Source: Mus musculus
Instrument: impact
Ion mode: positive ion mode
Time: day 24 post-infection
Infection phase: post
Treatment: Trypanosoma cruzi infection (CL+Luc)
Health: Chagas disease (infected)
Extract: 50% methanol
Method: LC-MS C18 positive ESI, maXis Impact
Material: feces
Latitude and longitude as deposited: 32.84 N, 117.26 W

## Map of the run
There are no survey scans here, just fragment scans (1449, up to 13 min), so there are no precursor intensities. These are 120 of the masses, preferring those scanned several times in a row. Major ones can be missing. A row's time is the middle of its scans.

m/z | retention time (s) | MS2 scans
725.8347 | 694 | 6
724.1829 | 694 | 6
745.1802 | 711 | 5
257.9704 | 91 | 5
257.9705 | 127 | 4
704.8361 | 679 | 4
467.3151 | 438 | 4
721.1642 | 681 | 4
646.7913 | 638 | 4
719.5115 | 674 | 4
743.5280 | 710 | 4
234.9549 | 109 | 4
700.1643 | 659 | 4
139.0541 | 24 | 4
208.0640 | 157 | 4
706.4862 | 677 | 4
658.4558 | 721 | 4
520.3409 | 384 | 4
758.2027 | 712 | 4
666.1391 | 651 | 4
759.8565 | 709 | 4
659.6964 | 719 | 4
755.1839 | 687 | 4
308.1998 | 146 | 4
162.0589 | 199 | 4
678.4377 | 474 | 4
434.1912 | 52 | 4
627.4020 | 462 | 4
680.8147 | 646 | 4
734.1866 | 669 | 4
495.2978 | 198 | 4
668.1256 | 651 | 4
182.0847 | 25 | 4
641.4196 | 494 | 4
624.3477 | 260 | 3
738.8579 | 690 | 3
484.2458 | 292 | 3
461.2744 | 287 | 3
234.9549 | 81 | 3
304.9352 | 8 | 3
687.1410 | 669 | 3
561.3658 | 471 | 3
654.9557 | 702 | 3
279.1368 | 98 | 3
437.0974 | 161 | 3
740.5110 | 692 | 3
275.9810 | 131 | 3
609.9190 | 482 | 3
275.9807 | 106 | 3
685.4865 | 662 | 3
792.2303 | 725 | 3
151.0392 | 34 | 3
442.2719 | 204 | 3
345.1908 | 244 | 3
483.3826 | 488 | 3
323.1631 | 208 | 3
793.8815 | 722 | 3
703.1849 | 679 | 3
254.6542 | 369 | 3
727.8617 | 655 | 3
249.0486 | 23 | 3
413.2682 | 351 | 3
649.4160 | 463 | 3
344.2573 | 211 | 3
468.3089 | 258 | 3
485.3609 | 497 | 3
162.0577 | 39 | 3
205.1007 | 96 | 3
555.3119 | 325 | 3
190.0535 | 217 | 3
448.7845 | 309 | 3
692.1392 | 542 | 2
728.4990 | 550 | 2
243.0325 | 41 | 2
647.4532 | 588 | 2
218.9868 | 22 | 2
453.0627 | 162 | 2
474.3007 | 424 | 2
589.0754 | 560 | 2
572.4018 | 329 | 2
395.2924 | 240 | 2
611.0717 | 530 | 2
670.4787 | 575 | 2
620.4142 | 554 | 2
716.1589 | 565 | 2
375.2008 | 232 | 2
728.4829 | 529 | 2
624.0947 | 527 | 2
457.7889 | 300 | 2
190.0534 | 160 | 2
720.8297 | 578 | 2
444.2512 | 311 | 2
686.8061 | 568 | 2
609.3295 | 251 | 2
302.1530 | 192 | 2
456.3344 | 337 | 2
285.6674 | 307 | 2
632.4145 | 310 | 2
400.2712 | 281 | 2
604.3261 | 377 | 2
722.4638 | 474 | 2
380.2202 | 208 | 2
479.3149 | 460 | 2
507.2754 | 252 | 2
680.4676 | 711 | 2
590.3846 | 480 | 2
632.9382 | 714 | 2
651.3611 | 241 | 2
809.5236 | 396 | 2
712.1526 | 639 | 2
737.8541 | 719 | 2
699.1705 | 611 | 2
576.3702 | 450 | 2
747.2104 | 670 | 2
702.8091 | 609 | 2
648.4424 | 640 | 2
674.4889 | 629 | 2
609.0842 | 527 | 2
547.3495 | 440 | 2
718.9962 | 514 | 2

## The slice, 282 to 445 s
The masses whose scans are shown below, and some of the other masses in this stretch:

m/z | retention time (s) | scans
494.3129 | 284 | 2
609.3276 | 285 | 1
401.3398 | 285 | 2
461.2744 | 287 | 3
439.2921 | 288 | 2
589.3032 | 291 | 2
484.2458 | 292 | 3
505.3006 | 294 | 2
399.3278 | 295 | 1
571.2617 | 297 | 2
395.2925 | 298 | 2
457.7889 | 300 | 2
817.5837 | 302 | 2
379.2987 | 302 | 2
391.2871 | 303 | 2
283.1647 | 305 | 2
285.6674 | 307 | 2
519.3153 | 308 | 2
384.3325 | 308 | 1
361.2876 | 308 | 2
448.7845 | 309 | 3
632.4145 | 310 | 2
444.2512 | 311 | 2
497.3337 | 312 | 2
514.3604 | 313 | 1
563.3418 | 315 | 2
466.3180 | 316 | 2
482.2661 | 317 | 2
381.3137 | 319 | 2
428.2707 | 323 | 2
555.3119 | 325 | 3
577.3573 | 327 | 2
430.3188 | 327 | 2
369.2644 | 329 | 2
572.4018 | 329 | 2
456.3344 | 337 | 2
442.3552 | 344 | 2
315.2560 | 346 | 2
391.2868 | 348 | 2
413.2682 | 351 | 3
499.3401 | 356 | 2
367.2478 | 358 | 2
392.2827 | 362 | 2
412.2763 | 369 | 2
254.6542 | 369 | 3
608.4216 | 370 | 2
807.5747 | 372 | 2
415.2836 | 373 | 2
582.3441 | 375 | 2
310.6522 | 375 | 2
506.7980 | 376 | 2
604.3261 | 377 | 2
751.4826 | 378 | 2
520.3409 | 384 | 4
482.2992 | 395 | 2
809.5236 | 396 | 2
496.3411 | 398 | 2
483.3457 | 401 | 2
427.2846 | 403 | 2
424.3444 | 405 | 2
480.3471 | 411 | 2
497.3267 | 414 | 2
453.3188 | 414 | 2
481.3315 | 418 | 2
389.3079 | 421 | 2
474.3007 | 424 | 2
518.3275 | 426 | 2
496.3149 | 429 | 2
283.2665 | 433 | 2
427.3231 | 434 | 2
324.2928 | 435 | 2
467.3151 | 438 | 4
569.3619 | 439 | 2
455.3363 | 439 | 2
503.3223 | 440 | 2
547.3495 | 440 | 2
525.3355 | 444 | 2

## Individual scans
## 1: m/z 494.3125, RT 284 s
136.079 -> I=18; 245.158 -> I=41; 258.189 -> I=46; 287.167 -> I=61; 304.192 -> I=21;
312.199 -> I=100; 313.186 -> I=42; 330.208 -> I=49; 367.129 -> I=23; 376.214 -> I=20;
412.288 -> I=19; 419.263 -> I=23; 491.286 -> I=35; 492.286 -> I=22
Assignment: No annotation.

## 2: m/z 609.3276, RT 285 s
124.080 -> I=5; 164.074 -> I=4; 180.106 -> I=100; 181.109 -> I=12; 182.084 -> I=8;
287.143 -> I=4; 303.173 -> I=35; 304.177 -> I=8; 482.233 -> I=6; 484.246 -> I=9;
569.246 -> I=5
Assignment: Likely formula C33H44N4O7 ([M+H]+, ion C33H45N4O7+).

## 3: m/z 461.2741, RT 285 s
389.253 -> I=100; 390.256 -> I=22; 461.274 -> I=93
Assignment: Likely formula C21H42O9 ([M+Na]+, ion C21H42NaO9+).
Structure candidates for C21H42O9 [M+Na]+, most likely first:
24% CC(O)COC(C)COC(C)COC(C)COC(C)COC(C)COCCC(=O)O
11% CC(O)COC(C)COC(C)COC(C)COC(C)COC(C)COC(C)C(=O)O (in silico)
65% other

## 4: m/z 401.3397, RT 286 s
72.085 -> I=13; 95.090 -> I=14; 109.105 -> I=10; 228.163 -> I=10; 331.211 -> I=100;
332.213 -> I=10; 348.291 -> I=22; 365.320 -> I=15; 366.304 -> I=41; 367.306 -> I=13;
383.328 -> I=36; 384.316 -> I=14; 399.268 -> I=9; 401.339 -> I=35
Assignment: Likely formula C22H44N2O4 ([M+H]+, ion C22H45N2O4+).

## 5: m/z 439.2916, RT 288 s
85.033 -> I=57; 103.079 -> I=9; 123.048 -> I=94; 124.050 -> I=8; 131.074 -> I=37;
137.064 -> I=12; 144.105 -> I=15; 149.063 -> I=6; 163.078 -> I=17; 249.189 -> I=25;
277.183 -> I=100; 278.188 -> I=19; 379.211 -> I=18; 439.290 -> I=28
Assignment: Elutes with scan 3, and together they fit one molecule, C21H42O9, as [M+Na]+ there and [M+H]+ here. That would make the ion C21H43O9+.

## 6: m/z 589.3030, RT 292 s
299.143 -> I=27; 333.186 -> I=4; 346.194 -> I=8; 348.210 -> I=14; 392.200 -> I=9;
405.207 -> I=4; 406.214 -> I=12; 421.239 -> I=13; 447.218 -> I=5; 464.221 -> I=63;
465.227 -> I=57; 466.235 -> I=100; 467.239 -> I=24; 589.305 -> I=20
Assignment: Likely formula C33H40N4O6 ([M+H]+, ion C33H41N4O6+). Likely class: Tetrapyrroles and derivatives.
Structure candidates for C33H40N4O6 [M+H]+, most likely first:
13% CC=C1C(=CC2=NC(=Cc3[nH]c(CC4NC(=O)C(CC)=C4C)c(C)c3CCC(=O)O)C(CCC(=O)O)=C2C)NC(=O)C1C (in silico)
87% other
Peak formulas, by exact mass:
589.305 = precursor
465.227 = C28H33O6+ loss of C5H8N4
447.218 = C28H31O5+ loss of C5H10N4O
348.210 = C22H26N3O+
346.194 = C22H24N3O+

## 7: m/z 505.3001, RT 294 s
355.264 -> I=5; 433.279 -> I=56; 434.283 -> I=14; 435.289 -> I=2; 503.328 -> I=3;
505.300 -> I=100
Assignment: Tentative formulas, best first: C32H41O5+, score 0.08.

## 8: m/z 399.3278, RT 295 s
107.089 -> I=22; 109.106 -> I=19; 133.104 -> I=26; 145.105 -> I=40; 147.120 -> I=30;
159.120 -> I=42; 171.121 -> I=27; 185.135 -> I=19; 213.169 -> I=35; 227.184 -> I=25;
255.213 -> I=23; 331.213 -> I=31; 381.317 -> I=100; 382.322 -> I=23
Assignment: Ion formula C27H43O2+; adduct and structure open. This scan alone may not settle the call. Much of the strong signal is not assigned to this ion.

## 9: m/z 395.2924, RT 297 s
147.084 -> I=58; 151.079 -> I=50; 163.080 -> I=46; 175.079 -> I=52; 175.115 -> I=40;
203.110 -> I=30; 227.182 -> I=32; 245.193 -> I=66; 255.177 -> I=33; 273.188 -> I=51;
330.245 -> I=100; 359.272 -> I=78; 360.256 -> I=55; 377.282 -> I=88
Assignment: Ion formula C22H39N2O4+; adduct and structure open. This scan alone may not settle the call. Much of the strong signal is not assigned to this ion.

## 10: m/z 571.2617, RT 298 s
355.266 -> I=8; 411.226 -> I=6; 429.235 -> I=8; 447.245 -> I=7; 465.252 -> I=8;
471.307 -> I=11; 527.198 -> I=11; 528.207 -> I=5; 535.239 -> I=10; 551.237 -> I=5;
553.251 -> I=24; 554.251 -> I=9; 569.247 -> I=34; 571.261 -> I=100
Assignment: Losses from the precursor: H2O to 553.251, 2 H2O to 535.239. Tentative formulas, best first: C34H40N2O2PS+, score 0.14.

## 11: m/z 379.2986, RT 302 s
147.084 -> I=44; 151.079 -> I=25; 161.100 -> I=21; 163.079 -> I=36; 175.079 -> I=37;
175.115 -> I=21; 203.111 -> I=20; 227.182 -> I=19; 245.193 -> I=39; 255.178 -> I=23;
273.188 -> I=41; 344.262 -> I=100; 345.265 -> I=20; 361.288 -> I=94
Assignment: Ion formula probably C22H39N2O3+. This scan alone may not settle the call. Much of the strong signal is not assigned to this ion.

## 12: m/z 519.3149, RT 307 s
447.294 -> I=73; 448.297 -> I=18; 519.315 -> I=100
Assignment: Ion formula probably C24H48NaO10+. This ion alone may not settle the call.

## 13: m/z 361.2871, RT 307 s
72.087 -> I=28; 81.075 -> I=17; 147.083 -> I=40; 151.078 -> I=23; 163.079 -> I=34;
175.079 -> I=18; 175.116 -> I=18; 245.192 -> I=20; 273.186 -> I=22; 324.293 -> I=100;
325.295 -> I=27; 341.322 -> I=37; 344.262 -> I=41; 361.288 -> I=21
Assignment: Ion formula C22H37N2O2+; adduct and structure open. This scan alone may not settle the call. Much of the strong signal is not assigned to this ion.

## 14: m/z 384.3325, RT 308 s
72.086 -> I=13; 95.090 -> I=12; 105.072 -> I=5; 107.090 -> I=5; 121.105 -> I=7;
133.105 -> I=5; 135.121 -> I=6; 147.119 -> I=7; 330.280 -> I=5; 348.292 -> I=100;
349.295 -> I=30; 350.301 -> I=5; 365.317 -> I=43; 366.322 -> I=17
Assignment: Unassigned.

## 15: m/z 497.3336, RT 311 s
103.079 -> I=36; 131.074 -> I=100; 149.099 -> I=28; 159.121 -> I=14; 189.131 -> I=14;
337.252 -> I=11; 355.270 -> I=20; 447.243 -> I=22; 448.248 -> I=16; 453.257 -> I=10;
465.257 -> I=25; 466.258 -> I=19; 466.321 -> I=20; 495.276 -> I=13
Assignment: Ion formula probably C24H49O10+. This ion alone may not settle the call. Much of the strong signal is not assigned to this ion.

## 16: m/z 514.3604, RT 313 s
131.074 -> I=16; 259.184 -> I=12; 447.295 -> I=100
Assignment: Likely formula C24H48O10 ([M+NH4]+, ion C24H52NO10+). This scan alone may not settle the call.
Structure candidates for C24H48O10 [M+NH4]+, most likely first:
13% CC(O)COC(C)COC(C)COC(C)COC(C)COC(C)COC(C)COC(C)C(=O)O (in silico)
87% other
Peak formulas, by exact mass:
447.295 = C23H43O8+

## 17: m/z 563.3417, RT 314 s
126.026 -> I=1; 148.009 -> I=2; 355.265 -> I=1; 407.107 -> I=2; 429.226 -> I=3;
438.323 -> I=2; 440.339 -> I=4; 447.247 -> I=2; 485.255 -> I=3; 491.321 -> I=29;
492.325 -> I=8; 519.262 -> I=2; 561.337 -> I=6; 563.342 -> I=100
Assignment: Ion formula probably C27H51N2O8S+. This scan alone may not settle the call.
Structure candidates for C27H50N2O8S [M+H]+, most likely first:
12% C[N+](C)(C)CC(CC(=O)[O-])OC(=O)CCCCCCCC=CCCCCCCCC(=O)NCCS(=O)(=O)O (in silico)
88% other
Peak formulas, by exact mass:
491.321 = C24H47N2O6S+ loss of C3H4O2
485.255 = C25H41O7S+
440.339 = C25H46NO5+ loss of C2H5NO3S
148.009 = C4H6NO3S+

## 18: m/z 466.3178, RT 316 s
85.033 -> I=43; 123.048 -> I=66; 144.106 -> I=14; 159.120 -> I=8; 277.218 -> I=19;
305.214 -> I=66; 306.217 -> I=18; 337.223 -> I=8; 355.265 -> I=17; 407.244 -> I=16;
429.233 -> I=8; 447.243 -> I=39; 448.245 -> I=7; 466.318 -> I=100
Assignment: Likely formula C26H43NO6 ([M+H]+, ion C26H44NO6+).

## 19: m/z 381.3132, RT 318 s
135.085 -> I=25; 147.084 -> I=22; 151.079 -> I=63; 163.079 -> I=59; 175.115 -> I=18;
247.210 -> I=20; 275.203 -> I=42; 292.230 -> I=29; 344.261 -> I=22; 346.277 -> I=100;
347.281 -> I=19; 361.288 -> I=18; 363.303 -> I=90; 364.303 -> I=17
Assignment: Ion formula probably C22H41N2O3+. This scan alone may not settle the call. Much of the strong signal is not assigned to this ion.

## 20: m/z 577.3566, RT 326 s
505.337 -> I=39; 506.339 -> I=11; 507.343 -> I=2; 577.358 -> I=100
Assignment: Likely formula C27H54O11 ([M+Na]+, ion C27H54NaO11+). Likely class: Organooxygen compounds. This ion alone may not settle the call.

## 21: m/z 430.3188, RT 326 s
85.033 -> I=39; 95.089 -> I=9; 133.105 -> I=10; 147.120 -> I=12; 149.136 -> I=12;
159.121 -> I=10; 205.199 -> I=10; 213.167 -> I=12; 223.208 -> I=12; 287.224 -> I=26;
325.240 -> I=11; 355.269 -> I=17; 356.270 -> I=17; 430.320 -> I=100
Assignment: Ion formula probably C23H44NO6+.

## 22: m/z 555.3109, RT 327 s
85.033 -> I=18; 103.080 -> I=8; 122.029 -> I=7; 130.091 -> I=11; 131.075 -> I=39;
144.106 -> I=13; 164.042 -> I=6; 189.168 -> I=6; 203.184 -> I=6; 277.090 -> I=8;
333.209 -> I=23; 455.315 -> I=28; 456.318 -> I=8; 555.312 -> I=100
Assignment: Not annotated.

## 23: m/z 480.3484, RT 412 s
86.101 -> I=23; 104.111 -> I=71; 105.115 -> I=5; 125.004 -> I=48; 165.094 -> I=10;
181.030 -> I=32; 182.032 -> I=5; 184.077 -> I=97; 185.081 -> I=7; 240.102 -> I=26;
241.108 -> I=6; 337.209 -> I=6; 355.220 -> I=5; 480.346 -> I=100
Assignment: Likely formula C24H50NO6P ([M+H]+, ion C24H51NO6P+).

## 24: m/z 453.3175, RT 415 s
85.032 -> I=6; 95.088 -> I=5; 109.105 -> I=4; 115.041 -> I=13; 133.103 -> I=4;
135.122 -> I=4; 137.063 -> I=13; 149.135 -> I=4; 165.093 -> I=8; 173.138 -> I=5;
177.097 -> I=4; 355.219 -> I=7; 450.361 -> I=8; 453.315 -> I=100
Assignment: Tentative formulas, best first: C25H45N2O3S+, score 0.10.

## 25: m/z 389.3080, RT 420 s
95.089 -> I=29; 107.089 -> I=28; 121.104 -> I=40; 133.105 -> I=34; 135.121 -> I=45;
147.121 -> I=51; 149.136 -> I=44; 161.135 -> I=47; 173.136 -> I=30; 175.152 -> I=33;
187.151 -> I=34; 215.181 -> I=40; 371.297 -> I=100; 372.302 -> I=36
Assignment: Ion formula C25H41O3+; adduct and structure open. This scan alone may not settle the call. Much of the strong signal is not assigned to this ion.

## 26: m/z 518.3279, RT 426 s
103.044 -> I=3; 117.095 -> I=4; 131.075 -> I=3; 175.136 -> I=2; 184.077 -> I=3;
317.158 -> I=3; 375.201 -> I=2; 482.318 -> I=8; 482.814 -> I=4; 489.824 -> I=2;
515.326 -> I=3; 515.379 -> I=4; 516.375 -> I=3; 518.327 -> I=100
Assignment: Ion formula probably C26H49NO7P+. This scan alone may not settle the call.

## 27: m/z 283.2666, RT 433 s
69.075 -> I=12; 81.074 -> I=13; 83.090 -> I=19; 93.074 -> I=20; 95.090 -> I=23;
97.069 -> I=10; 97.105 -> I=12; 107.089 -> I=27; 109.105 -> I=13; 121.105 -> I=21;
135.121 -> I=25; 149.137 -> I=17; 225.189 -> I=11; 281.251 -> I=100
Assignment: Ion formula probably C18H35O2+. Much of the strong signal is not assigned to this ion.

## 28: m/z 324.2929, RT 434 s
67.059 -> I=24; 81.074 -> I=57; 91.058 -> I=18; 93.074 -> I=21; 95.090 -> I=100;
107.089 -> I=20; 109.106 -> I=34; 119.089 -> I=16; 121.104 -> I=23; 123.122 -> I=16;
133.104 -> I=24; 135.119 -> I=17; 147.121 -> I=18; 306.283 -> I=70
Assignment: Ion formula probably C20H38NO2+. This scan alone may not settle the call. Much of the strong signal is not assigned to this ion.

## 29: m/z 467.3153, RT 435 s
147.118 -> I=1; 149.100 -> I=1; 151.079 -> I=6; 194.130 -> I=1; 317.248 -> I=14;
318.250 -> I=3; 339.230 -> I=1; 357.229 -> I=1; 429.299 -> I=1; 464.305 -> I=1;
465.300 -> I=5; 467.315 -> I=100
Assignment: Ion formula probably C28H44NaO4+. This scan alone may not settle the call.
Peak formulas, by exact mass:
467.315 = precursor
339.230 = C21H32NaO2+ loss of C7H12O2
147.118 = C11H15+

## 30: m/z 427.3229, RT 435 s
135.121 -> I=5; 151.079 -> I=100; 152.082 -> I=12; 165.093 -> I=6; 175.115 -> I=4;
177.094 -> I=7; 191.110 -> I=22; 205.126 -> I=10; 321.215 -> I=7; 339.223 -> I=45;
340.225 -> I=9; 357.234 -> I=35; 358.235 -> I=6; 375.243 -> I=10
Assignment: Likely formula C28H42O3 ([M+H]+, ion C28H43O3+). Much of the strong signal is not assigned to this ion.

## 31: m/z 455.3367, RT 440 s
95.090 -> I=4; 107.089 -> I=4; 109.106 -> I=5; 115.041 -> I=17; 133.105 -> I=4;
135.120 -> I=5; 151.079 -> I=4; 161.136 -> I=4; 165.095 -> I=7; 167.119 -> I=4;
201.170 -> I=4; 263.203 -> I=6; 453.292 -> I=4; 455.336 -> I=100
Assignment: Ion formula probably C24H48NaO6+. This scan alone may not settle the call.

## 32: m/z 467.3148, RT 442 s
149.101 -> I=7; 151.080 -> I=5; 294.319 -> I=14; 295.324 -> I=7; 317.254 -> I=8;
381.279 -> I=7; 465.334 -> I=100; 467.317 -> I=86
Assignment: Ion formula probably C28H44NaO4+. This scan alone may not settle the call.

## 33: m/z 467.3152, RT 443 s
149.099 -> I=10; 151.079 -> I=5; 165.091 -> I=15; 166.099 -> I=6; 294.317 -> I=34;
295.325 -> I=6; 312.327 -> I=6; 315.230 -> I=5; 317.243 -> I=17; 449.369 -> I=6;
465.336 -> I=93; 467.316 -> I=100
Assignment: Ion formula probably C28H44NaO4+. This scan alone may not settle the call.

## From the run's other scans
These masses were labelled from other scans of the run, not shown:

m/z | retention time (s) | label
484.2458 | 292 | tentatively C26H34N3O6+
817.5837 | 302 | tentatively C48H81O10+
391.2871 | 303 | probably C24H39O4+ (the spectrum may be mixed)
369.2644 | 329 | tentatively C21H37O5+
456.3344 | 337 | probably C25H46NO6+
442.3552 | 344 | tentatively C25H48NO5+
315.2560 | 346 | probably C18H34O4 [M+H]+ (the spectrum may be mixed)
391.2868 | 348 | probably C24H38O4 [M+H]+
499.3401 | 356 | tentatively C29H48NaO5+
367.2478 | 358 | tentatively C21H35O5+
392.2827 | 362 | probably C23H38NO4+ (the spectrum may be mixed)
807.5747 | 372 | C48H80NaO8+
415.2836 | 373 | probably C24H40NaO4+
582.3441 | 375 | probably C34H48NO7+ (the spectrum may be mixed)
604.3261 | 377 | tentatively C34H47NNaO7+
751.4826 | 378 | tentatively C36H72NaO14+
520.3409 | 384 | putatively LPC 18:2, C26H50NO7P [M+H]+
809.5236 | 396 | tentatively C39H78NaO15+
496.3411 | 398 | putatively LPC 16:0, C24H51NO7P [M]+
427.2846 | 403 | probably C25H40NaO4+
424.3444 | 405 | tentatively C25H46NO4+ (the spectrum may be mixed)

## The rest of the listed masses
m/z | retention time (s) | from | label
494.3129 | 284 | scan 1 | no label
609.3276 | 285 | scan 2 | probably C33H44N4O7 [M+H]+
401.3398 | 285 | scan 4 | probably C22H44N2O4 [M+H]+
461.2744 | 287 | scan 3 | probably C21H42O9 [M+Na]+
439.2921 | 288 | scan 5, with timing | probably [M+H]+ of the molecule that gives 461.2744 (C21H42O9)
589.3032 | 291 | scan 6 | probably C33H40N4O6 [M+H]+
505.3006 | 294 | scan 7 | no label
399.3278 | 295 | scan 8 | probably C27H43O2+ (the spectrum may be mixed)
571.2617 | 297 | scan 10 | no label
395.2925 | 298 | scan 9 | probably C22H39N2O4+ (the spectrum may be mixed)
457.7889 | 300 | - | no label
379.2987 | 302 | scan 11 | tentatively C22H39N2O3+ (the spectrum may be mixed)
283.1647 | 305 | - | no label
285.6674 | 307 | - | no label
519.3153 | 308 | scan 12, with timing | probably [M+Na]+ of the molecule that gives 514.3604 (C24H48O10)
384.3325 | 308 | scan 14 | no label
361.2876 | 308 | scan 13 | probably C22H37N2O2+ (the spectrum may be mixed)
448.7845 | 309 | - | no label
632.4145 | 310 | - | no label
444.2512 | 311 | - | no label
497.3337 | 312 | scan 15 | tentatively C24H49O10+ (the spectrum may be mixed)
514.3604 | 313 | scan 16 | probably C24H48O10 [M+NH4]+
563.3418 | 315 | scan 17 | tentatively C27H51N2O8S+
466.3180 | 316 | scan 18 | probably C26H43NO6 [M+H]+
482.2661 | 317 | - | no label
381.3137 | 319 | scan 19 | tentatively C22H41N2O3+ (the spectrum may be mixed)
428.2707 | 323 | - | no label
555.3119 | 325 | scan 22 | no label
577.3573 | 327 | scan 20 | probably C27H54O11 [M+Na]+
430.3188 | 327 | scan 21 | tentatively C23H44NO6+
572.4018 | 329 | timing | probably [M+NH4]+ of the molecule that gives 577.3573 (C27H54O11)
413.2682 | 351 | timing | probably [M+Na]+ of the molecule that gives 391.2868 (C24H38O4)
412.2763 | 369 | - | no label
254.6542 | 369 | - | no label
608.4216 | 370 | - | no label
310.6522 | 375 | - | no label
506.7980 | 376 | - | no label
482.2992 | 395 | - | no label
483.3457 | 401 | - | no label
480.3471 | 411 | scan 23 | probably C24H50NO6P [M+H]+
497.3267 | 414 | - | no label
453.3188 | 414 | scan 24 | no label
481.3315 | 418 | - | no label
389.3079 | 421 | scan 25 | probably C25H41O3+ (the spectrum may be mixed)
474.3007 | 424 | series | probably a PEG-type polymer or detergent, one of a series with steps of C2H4O
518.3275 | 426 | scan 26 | tentatively C26H49NO7P+, in a PEG-type series, so probably a contaminant
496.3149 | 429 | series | probably a PEG-type polymer or detergent, one of a series with steps of C2H4O
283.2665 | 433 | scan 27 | tentatively C18H35O2+ (the spectrum may be mixed)
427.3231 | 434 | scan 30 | probably C28H42O3 [M+H]+ (the spectrum may be mixed)
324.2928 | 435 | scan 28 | tentatively C20H38NO2+ (the spectrum may be mixed)
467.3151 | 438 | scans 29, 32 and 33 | tentatively C28H44NaO4+
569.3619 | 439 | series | probably a PEG-type polymer or detergent, one of a series with steps of C2H4O
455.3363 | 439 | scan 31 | tentatively C24H48NaO6+
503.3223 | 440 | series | probably a PEG-type polymer or detergent, one of a series with steps of C2H4O
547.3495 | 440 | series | probably a PEG-type polymer or detergent, one of a series with steps of C2H4O
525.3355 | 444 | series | probably a PEG-type polymer or detergent, one of a series with steps of C2H4O

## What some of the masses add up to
- At 287 s, 2 masses probably come from one molecule, C21H42O9: 461.2744 [M+Na]+ and 439.2921 [M+H]+.
- At 313 s, 2 masses probably come from one molecule, C24H48O10: 514.3604 [M+NH4]+ and 519.3153 [M+Na]+.
- At 327 s, 2 masses probably come from one molecule, C27H54O11: 577.3573 [M+Na]+ and 572.4018 [M+NH4]+.
- At 348 s, 2 masses probably come from one molecule, C24H38O4: 391.2868 [M+H]+ and 413.2682 [M+Na]+.